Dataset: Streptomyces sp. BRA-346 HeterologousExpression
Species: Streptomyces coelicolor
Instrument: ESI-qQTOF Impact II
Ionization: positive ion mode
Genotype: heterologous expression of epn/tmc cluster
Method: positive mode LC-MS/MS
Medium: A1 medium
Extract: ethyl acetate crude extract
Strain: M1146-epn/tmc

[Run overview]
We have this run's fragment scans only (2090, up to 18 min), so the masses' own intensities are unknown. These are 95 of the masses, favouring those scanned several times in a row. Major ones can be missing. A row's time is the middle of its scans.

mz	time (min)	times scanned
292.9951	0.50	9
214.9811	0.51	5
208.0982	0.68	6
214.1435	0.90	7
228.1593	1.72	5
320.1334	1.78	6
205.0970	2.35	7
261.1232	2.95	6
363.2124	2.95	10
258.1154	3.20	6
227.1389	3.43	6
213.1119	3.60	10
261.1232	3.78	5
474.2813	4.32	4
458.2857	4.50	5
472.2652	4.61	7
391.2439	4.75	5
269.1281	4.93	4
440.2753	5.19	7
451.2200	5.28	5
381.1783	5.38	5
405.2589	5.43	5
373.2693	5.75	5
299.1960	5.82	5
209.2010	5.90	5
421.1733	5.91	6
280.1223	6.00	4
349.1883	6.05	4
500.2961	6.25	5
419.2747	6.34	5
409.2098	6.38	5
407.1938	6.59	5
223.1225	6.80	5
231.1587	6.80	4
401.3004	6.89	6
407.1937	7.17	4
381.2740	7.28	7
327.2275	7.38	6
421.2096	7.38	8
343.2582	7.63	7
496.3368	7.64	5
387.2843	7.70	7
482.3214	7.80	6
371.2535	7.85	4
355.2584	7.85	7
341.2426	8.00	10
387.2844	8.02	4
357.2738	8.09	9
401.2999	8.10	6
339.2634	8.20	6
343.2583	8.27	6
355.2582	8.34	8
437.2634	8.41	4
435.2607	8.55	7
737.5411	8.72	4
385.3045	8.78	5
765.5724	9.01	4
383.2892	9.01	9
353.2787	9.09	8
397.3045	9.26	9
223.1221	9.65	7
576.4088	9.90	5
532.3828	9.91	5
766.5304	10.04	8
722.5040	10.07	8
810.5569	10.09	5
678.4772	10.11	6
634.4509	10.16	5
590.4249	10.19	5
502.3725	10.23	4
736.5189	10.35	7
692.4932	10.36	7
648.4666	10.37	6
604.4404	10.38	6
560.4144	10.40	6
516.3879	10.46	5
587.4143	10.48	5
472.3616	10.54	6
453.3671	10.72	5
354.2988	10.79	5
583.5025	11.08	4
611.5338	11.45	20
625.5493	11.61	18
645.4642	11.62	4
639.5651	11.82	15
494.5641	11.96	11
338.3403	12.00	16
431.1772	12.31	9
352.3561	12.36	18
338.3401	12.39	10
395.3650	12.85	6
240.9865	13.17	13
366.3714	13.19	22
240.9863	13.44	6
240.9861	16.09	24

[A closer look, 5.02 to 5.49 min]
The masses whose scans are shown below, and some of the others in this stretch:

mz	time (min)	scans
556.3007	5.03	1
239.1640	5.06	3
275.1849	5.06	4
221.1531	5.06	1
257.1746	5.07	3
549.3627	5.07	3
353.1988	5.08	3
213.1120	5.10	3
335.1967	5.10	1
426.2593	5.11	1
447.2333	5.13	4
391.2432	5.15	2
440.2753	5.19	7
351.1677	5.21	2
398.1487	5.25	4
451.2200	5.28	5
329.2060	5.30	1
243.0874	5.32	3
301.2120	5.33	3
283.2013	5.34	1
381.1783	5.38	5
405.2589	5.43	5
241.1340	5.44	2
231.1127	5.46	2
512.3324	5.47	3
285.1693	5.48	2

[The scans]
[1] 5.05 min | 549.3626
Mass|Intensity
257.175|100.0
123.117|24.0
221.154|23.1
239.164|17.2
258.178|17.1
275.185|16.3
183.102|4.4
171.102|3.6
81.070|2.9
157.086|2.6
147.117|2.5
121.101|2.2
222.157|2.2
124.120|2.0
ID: The ion is C28H53O10+. Estimated probability 0.98.
Peak formulas, by exact mass:
- 123.117 C9H15+
- 183.102 C10H15O3+
- 221.154 C14H21O2+
- 239.164 C14H23O3+
- 257.175 C14H25O4+
- 275.185 C14H27O5+

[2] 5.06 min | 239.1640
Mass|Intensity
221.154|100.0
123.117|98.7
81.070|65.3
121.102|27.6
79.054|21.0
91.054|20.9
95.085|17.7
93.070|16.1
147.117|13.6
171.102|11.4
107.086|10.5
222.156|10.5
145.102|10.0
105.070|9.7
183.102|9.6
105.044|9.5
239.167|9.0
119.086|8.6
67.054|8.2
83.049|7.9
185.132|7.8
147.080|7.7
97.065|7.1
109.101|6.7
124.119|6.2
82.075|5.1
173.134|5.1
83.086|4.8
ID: The ion is C14H23O3+. Estimated probability 1.00.
Peak formulas, by exact mass:
- 67.054 C5H7+
- 79.054 C6H7+
- 81.070 C6H9+
- 83.049 C5H7O+
- 83.086 C6H11+
- 91.054 C7H7+
- 93.070 C7H9+
- 95.085 C7H11+
- 97.065 C6H9O+
- 105.070 C8H9+
- 107.086 C8H11+
- 109.101 C8H13+
- 119.086 C9H11+
- 121.102 C9H13+
- 123.117 C9H15+
- 145.102 C11H13+
- 147.117 C11H15+ loss of C3H8O3
- 171.102 C9H15O3+ loss of C5H8
- 183.102 C10H15O3+ loss of C4H8
- 185.132 C14H17+ loss of 3 H2O
- 221.154 C14H21O2+ loss of H2O

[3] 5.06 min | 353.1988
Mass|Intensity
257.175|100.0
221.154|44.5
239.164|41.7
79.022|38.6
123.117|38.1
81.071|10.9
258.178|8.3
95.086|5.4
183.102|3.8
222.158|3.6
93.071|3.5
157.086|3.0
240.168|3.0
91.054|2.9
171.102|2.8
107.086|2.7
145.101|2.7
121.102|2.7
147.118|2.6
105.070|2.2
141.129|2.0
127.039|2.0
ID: Formula candidates: C16H33O6S+ 0.29. Small ions: 123.117 C9H15+, 95.086 C7H11+, 81.071 C6H9+.

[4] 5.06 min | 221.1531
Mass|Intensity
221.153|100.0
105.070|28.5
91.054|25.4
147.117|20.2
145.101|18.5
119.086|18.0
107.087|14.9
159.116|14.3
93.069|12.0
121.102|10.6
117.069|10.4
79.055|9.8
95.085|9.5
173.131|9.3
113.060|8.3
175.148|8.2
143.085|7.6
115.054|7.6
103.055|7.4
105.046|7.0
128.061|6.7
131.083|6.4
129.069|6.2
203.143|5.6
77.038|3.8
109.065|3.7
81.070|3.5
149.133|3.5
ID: The ion is C14H21O2+. Estimated probability 1.00.
Peak formulas, by exact mass:
- 77.038 C6H5+
- 79.055 C6H7+
- 81.070 C6H9+
- 91.054 C7H7+
- 93.069 C7H9+
- 95.085 C7H11+
- 103.055 C8H7+
- 105.070 C8H9+
- 107.087 C8H11+
- 109.065 C7H9O+
- 113.060 C6H9O2+
- 115.054 C9H7+
- 117.069 C9H9+
- 119.086 C9H11+
- 121.102 C9H13+
- 143.085 C11H11+
- 145.101 C11H13+ loss of C3H8O2
- 147.117 C11H15+ loss of C3H6O2
- 149.133 C11H17+ loss of C3H4O2
- 159.116 C12H15+ loss of C2H6O2
- 173.131 C13H17+ loss of CH4O2
- 175.148 C13H19+ loss of CH2O2
- 203.143 C14H19O+ loss of H2O
- 221.153 C14H21O2+ (precursor)

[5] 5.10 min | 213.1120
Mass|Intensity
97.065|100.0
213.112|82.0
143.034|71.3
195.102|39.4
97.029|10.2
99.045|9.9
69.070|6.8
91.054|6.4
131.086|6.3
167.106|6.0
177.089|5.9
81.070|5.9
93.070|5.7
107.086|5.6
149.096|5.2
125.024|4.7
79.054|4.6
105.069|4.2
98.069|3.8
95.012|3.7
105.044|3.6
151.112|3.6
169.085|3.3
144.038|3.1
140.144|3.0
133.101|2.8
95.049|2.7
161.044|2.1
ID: The ion is C11H17O4+. Estimated probability 0.99.
Peak formulas, by exact mass:
- 69.070 C5H9+
- 79.054 C6H7+
- 81.070 C6H9+
- 91.054 C7H7+
- 93.070 C7H9+
- 97.029 C5H5O2+
- 97.065 C6H9O+
- 99.045 C5H7O2+
- 105.069 C8H9+
- 107.086 C8H11+
- 125.024 C6H5O3+ loss of C5H12O
- 131.086 C10H11+
- 143.034 C6H7O4+ loss of C5H10
- 149.096 C10H13O+ loss of CH2O2 + H2O
- 167.106 C10H15O2+ loss of CH2O2
- 177.089 C11H13O2+ loss of 2 H2O
- 195.102 C11H15O3+ loss of H2O
- 213.112 C11H17O4+ (precursor)

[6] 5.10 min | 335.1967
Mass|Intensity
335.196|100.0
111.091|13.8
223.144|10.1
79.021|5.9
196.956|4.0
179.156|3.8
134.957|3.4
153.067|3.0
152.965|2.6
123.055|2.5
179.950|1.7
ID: Formula candidates: C15H31N2O4S+ 0.08.

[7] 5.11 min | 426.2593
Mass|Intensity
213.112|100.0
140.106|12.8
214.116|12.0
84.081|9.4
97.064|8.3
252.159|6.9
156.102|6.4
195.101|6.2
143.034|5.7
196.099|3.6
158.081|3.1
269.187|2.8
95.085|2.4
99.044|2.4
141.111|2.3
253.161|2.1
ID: Formula candidates: C21H36N3O6+ 0.21. Small ions: 84.081 C5H10N+.

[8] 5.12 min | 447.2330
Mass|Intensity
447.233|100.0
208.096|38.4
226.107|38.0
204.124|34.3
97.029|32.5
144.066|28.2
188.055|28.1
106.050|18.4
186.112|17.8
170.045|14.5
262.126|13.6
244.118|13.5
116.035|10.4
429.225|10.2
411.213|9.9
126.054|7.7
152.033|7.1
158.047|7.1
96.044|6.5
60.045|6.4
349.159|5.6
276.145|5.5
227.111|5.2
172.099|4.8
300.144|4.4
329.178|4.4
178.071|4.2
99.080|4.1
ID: Formula candidates: C20H35N2O9+ 0.39. Precursor loses H2O to 429.225, 2 H2O to 411.213. Small ions: 60.045 C2H6NO+.

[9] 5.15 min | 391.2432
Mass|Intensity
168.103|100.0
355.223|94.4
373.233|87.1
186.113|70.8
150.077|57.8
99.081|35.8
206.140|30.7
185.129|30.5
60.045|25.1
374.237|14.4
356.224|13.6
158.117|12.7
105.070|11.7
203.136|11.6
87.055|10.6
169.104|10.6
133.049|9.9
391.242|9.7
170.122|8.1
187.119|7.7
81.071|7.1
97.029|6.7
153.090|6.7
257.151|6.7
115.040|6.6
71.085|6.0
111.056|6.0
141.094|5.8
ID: Likely formula C18H34N2O7 ([M+H]+, ion C18H35N2O7+). Estimated probability 0.98.
Peak formulas, by exact mass:
- 60.045 C2H6NO+
- 71.085 C5H11+
- 81.071 C6H9+
- 87.055 C3H7N2O+
- 97.029 C5H5O2+
- 99.081 C6H11O+
- 105.070 C8H9+
- 111.056 C5H7N2O+
- 133.049 C5H9O4+
- 150.077 C5H12NO4+
- 153.090 C9H13O2+
- 158.117 C8H16NO2+
- 168.103 C9H14NO2+
- 185.129 C9H17N2O2+
- 186.113 C9H16NO3+
- 206.140 C9H20NO4+
- 355.223 C18H31N2O5+ loss of 2 H2O
- 373.233 C18H33N2O6+ loss of H2O
- 391.242 C18H35N2O7+ (precursor)

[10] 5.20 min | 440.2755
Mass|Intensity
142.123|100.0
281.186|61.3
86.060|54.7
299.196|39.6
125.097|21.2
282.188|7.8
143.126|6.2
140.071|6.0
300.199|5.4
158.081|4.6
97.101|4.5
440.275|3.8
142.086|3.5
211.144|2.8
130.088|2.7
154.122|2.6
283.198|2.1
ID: Formula candidates: C20H43NO7P+ 0.39; C22H38N3O6+ 0.16. Small ions: 86.060 C4H8NO+.

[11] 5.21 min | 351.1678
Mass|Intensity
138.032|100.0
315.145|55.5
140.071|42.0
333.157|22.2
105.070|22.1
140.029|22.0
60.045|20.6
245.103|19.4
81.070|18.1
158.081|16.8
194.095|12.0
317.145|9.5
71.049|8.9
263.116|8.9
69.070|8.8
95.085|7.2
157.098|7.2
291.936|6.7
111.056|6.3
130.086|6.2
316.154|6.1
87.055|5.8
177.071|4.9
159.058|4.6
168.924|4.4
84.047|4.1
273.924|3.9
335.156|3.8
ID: Formula candidates: C16H23N4O5+ 0.08. Precursor loses H2O to 333.157, 2 H2O to 315.145. Small ions: 111.056 C5H7N2O+, 105.070 C8H9+, 87.055 C3H7N2O+, 81.070 C6H9+, 69.070 C5H9+, 60.045 C2H6NO+.

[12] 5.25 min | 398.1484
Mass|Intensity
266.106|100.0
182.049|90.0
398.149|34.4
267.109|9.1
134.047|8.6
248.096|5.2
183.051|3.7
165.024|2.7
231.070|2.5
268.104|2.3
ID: Tentatively 2-Methylthioribosyl-trans-zeatin, CSc1nc(NCC=C(C)CO)c2ncn(C3OC(CO)C(O)C3O)c2n1 (C16H23N5O5S, [M+H]+). Estimated probability 0.70.
Peak formulas, by exact mass:
- 134.047 C5H4N5+
- 266.106 C11H16N5OS+
- 398.149 C16H24N5O5S+ (precursor)
Candidates for C16H23N5O5S [M+H]+, with the chance of each:
- 70% 2-Methylthioribosyl-trans-zeatin, CSc1nc(NCC=C(C)CO)c2ncn(C3OC(CO)C(O)C3O)c2n1
- 30% none of these

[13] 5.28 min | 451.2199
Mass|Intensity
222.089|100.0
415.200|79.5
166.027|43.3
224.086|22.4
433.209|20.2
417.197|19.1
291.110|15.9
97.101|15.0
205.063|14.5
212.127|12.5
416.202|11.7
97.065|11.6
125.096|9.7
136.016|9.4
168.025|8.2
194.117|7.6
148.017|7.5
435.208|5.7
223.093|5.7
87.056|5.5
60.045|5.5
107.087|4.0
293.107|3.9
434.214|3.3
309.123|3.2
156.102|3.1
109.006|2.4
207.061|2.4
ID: Precursor loses H2O to 433.209, 2 H2O to 415.200. Small ions: 97.101 C7H13+, 87.056 C3H7N2O+, 60.045 C2H6NO+.

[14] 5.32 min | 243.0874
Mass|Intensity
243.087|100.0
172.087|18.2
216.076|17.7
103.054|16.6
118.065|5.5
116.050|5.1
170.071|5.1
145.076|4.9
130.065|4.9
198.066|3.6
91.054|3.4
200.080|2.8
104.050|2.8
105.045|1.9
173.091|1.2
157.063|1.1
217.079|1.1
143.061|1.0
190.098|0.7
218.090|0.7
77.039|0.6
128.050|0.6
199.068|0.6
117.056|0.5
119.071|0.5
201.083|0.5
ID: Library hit: lumichrome; C12H10N4O2; [M+H]+; Cc1cc2nc3[nH]c(=O)[nH]c(=O)c3nc2cc1C. (Organoheterocyclic compounds > Pteridines and derivatives).
Peak formulas, by exact mass:
- 91.054 C7H7+
- 103.054 C8H7+
- 104.050 C7H6N+
- 116.050 C8H6N+
- 118.065 C8H8N+
- 130.065 C9H8N+
- 143.061 C9H7N2+
- 145.076 C9H9N2+ loss of C3H2N2O2
- 170.071 C10H8N3+ loss of C2H3NO2
- 172.087 C10H10N3+ loss of C2HNO2
- 198.066 C11H8N3O+ loss of CH3NO
- 200.080 C11H10N3O+ loss of HNCO
- 216.076 C11H10N3O2+ loss of HCN
- 243.087 C12H11N4O2+ (precursor)

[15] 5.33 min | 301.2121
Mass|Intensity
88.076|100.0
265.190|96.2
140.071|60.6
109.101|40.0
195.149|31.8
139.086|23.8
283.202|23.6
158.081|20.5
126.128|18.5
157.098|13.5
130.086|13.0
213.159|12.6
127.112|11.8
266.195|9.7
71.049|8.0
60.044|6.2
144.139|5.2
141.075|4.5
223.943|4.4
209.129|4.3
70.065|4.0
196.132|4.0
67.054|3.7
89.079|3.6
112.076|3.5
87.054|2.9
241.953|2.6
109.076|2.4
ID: Likely formula C15H28N2O4 ([M+H]+, ion C15H29N2O4+). Estimated probability 0.96.
Peak formulas, by exact mass:
- 60.044 C2H6NO+
- 70.065 C4H8N+
- 71.049 C4H7O+
- 88.076 C4H10NO+
- 109.101 C8H13+
- 126.128 C8H16N+
- 127.112 C8H15O+
- 130.086 C6H12NO2+
- 139.086 C7H11N2O+
- 140.071 C7H10NO2+
- 144.139 C8H18NO+
- 157.098 C7H13N2O2+
- 158.081 C7H12NO3+
- 195.149 C11H19N2O+
- 196.132 C11H18NO2+
- 213.159 C11H21N2O2+ loss of C4H8O2
- 265.190 C15H25N2O2+ loss of 2 H2O
- 283.202 C15H27N2O3+ loss of H2O

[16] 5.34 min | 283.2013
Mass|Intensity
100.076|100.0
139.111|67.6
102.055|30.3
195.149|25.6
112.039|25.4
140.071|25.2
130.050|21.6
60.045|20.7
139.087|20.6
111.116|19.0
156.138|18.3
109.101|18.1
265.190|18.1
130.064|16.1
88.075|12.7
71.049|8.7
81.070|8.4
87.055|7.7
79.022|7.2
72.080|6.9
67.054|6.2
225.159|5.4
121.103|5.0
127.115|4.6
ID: Comes out with scan 15, and the two masses fit one molecule, C15H28N2O4, as [M+H]+ there and [M+H-H2O]+ here. That would make the ion C15H27N2O3+.
Peak formulas, by exact mass:
- 60.045 C2H6NO+
- 67.054 C5H7+
- 71.049 C4H7O+
- 72.080 C4H10N+
- 81.070 C6H9+
- 87.055 C3H7N2O+
- 88.075 C4H10NO+
- 100.076 C5H10NO+
- 102.055 C4H8NO2+
- 109.101 C8H13+
- 111.116 C8H15+
- 112.039 C5H6NO2+
- 130.050 C5H8NO3+
- 130.064 C9H8N+
- 139.087 C7H11N2O+
- 139.111 C9H15O+
- 140.071 C7H10NO2+
- 156.138 C9H18NO+
- 195.149 C11H19N2O+ loss of C4H8O2
- 225.159 C12H21N2O2+ loss of C3H6O
- 265.190 C15H25N2O2+ loss of H2O

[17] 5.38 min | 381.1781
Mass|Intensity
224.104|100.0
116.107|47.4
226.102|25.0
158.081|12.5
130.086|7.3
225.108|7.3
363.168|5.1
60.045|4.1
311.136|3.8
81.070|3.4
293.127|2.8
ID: Formula candidates: C14H29N4O6S+ 0.08.

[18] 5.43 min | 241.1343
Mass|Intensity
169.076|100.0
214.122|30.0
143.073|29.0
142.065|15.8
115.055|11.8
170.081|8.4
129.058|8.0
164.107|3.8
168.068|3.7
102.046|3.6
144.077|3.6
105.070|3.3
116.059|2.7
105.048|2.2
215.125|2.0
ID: Likely formula C15H16N2O ([M+H]+, ion C15H17N2O+). Estimated probability 0.97. Likely class: Indoles and derivatives.
Peak formulas, by exact mass:
- 115.055 C9H7+
- 142.065 C10H8N+ loss of C5H9NO
- 169.076 C11H9N2+ loss of C4H8O
- 214.122 C14H16NO+ loss of HCN

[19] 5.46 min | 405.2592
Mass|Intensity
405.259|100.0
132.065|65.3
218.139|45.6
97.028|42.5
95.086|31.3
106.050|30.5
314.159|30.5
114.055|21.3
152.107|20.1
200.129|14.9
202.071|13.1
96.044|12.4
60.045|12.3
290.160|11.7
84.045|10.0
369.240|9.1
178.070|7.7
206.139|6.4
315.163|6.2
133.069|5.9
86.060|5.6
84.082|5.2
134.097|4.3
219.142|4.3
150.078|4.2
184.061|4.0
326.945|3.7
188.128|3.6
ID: Likely formula C19H36N2O7 ([M+H]+, ion C19H37N2O7+). Estimated probability 0.81.
Peak formulas, by exact mass:
- 60.045 C2H6NO+
- 84.045 C4H6NO+
- 84.082 C5H10N+
- 86.060 C4H8NO+
- 95.086 C7H11+
- 96.044 C5H6NO+
- 97.028 C5H5O2+
- 106.050 C3H8NO3+
- 114.055 C5H8NO2+
- 132.065 C5H10NO3+
- 134.097 C9H12N+
- 152.107 C9H14NO+
- 178.070 C6H12NO5+
- 184.061 C8H10NO4+
- 188.128 C9H18NO3+
- 200.129 C10H18NO3+
- 202.071 C8H12NO5+
- 206.139 C9H20NO4+
- 218.139 C10H20NO4+
- 290.160 C13H24NO6+
- 369.240 C19H33N2O5+ loss of 2 H2O
- 405.259 C19H37N2O7+ (precursor)

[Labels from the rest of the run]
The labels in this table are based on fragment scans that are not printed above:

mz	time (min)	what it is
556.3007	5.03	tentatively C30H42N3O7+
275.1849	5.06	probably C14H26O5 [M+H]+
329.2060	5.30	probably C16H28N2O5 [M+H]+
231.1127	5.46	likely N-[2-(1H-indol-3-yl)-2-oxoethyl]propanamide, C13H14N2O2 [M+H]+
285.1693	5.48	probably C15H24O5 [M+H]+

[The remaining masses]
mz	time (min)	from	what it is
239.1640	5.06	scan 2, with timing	probably [M+H-2H2O]+ of the molecule that gives 275.1849 (C14H26O5)
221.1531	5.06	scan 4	C14H21O2+
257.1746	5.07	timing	probably [M+H-H2O]+ of the molecule that gives 275.1849 (C14H26O5)
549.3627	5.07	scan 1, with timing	probably [2M+H]+ of the molecule that gives 275.1849 (C14H26O5)
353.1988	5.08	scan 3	unassigned
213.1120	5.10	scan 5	C11H17O4+
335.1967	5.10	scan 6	unassigned
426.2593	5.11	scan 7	unassigned
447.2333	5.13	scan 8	unassigned
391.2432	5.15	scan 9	probably C18H34N2O7 [M+H]+
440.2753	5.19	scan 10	unassigned
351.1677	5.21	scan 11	unassigned
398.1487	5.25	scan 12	tentatively 2-Methylthioribosyl-trans-zeatin, C16H23N5O5S [M+H]+
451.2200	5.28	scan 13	unassigned
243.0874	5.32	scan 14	putatively lumichrome, C12H10N4O2 [M+H]+
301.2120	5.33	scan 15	probably C15H28N2O4 [M+H]+
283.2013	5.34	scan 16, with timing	probably [M+H-H2O]+ of the molecule that gives 301.2120 (C15H28N2O4)
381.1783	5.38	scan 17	unassigned
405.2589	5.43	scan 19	probably C19H36N2O7 [M+H]+
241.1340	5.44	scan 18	probably C15H16N2O [M+H]+
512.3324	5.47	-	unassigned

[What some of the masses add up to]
- At 5.06 min, 4 masses probably come from one molecule, C14H26O5: 275.1849 [M+H]+, 257.1746 [M+H-H2O]+, 239.1640 [M+H-2H2O]+ and 549.3627 [2M+H]+.
- At 5.33 min, 2 masses probably come from one molecule, C15H28N2O4: 301.2120 [M+H]+ and 283.2013 [M+H-H2O]+.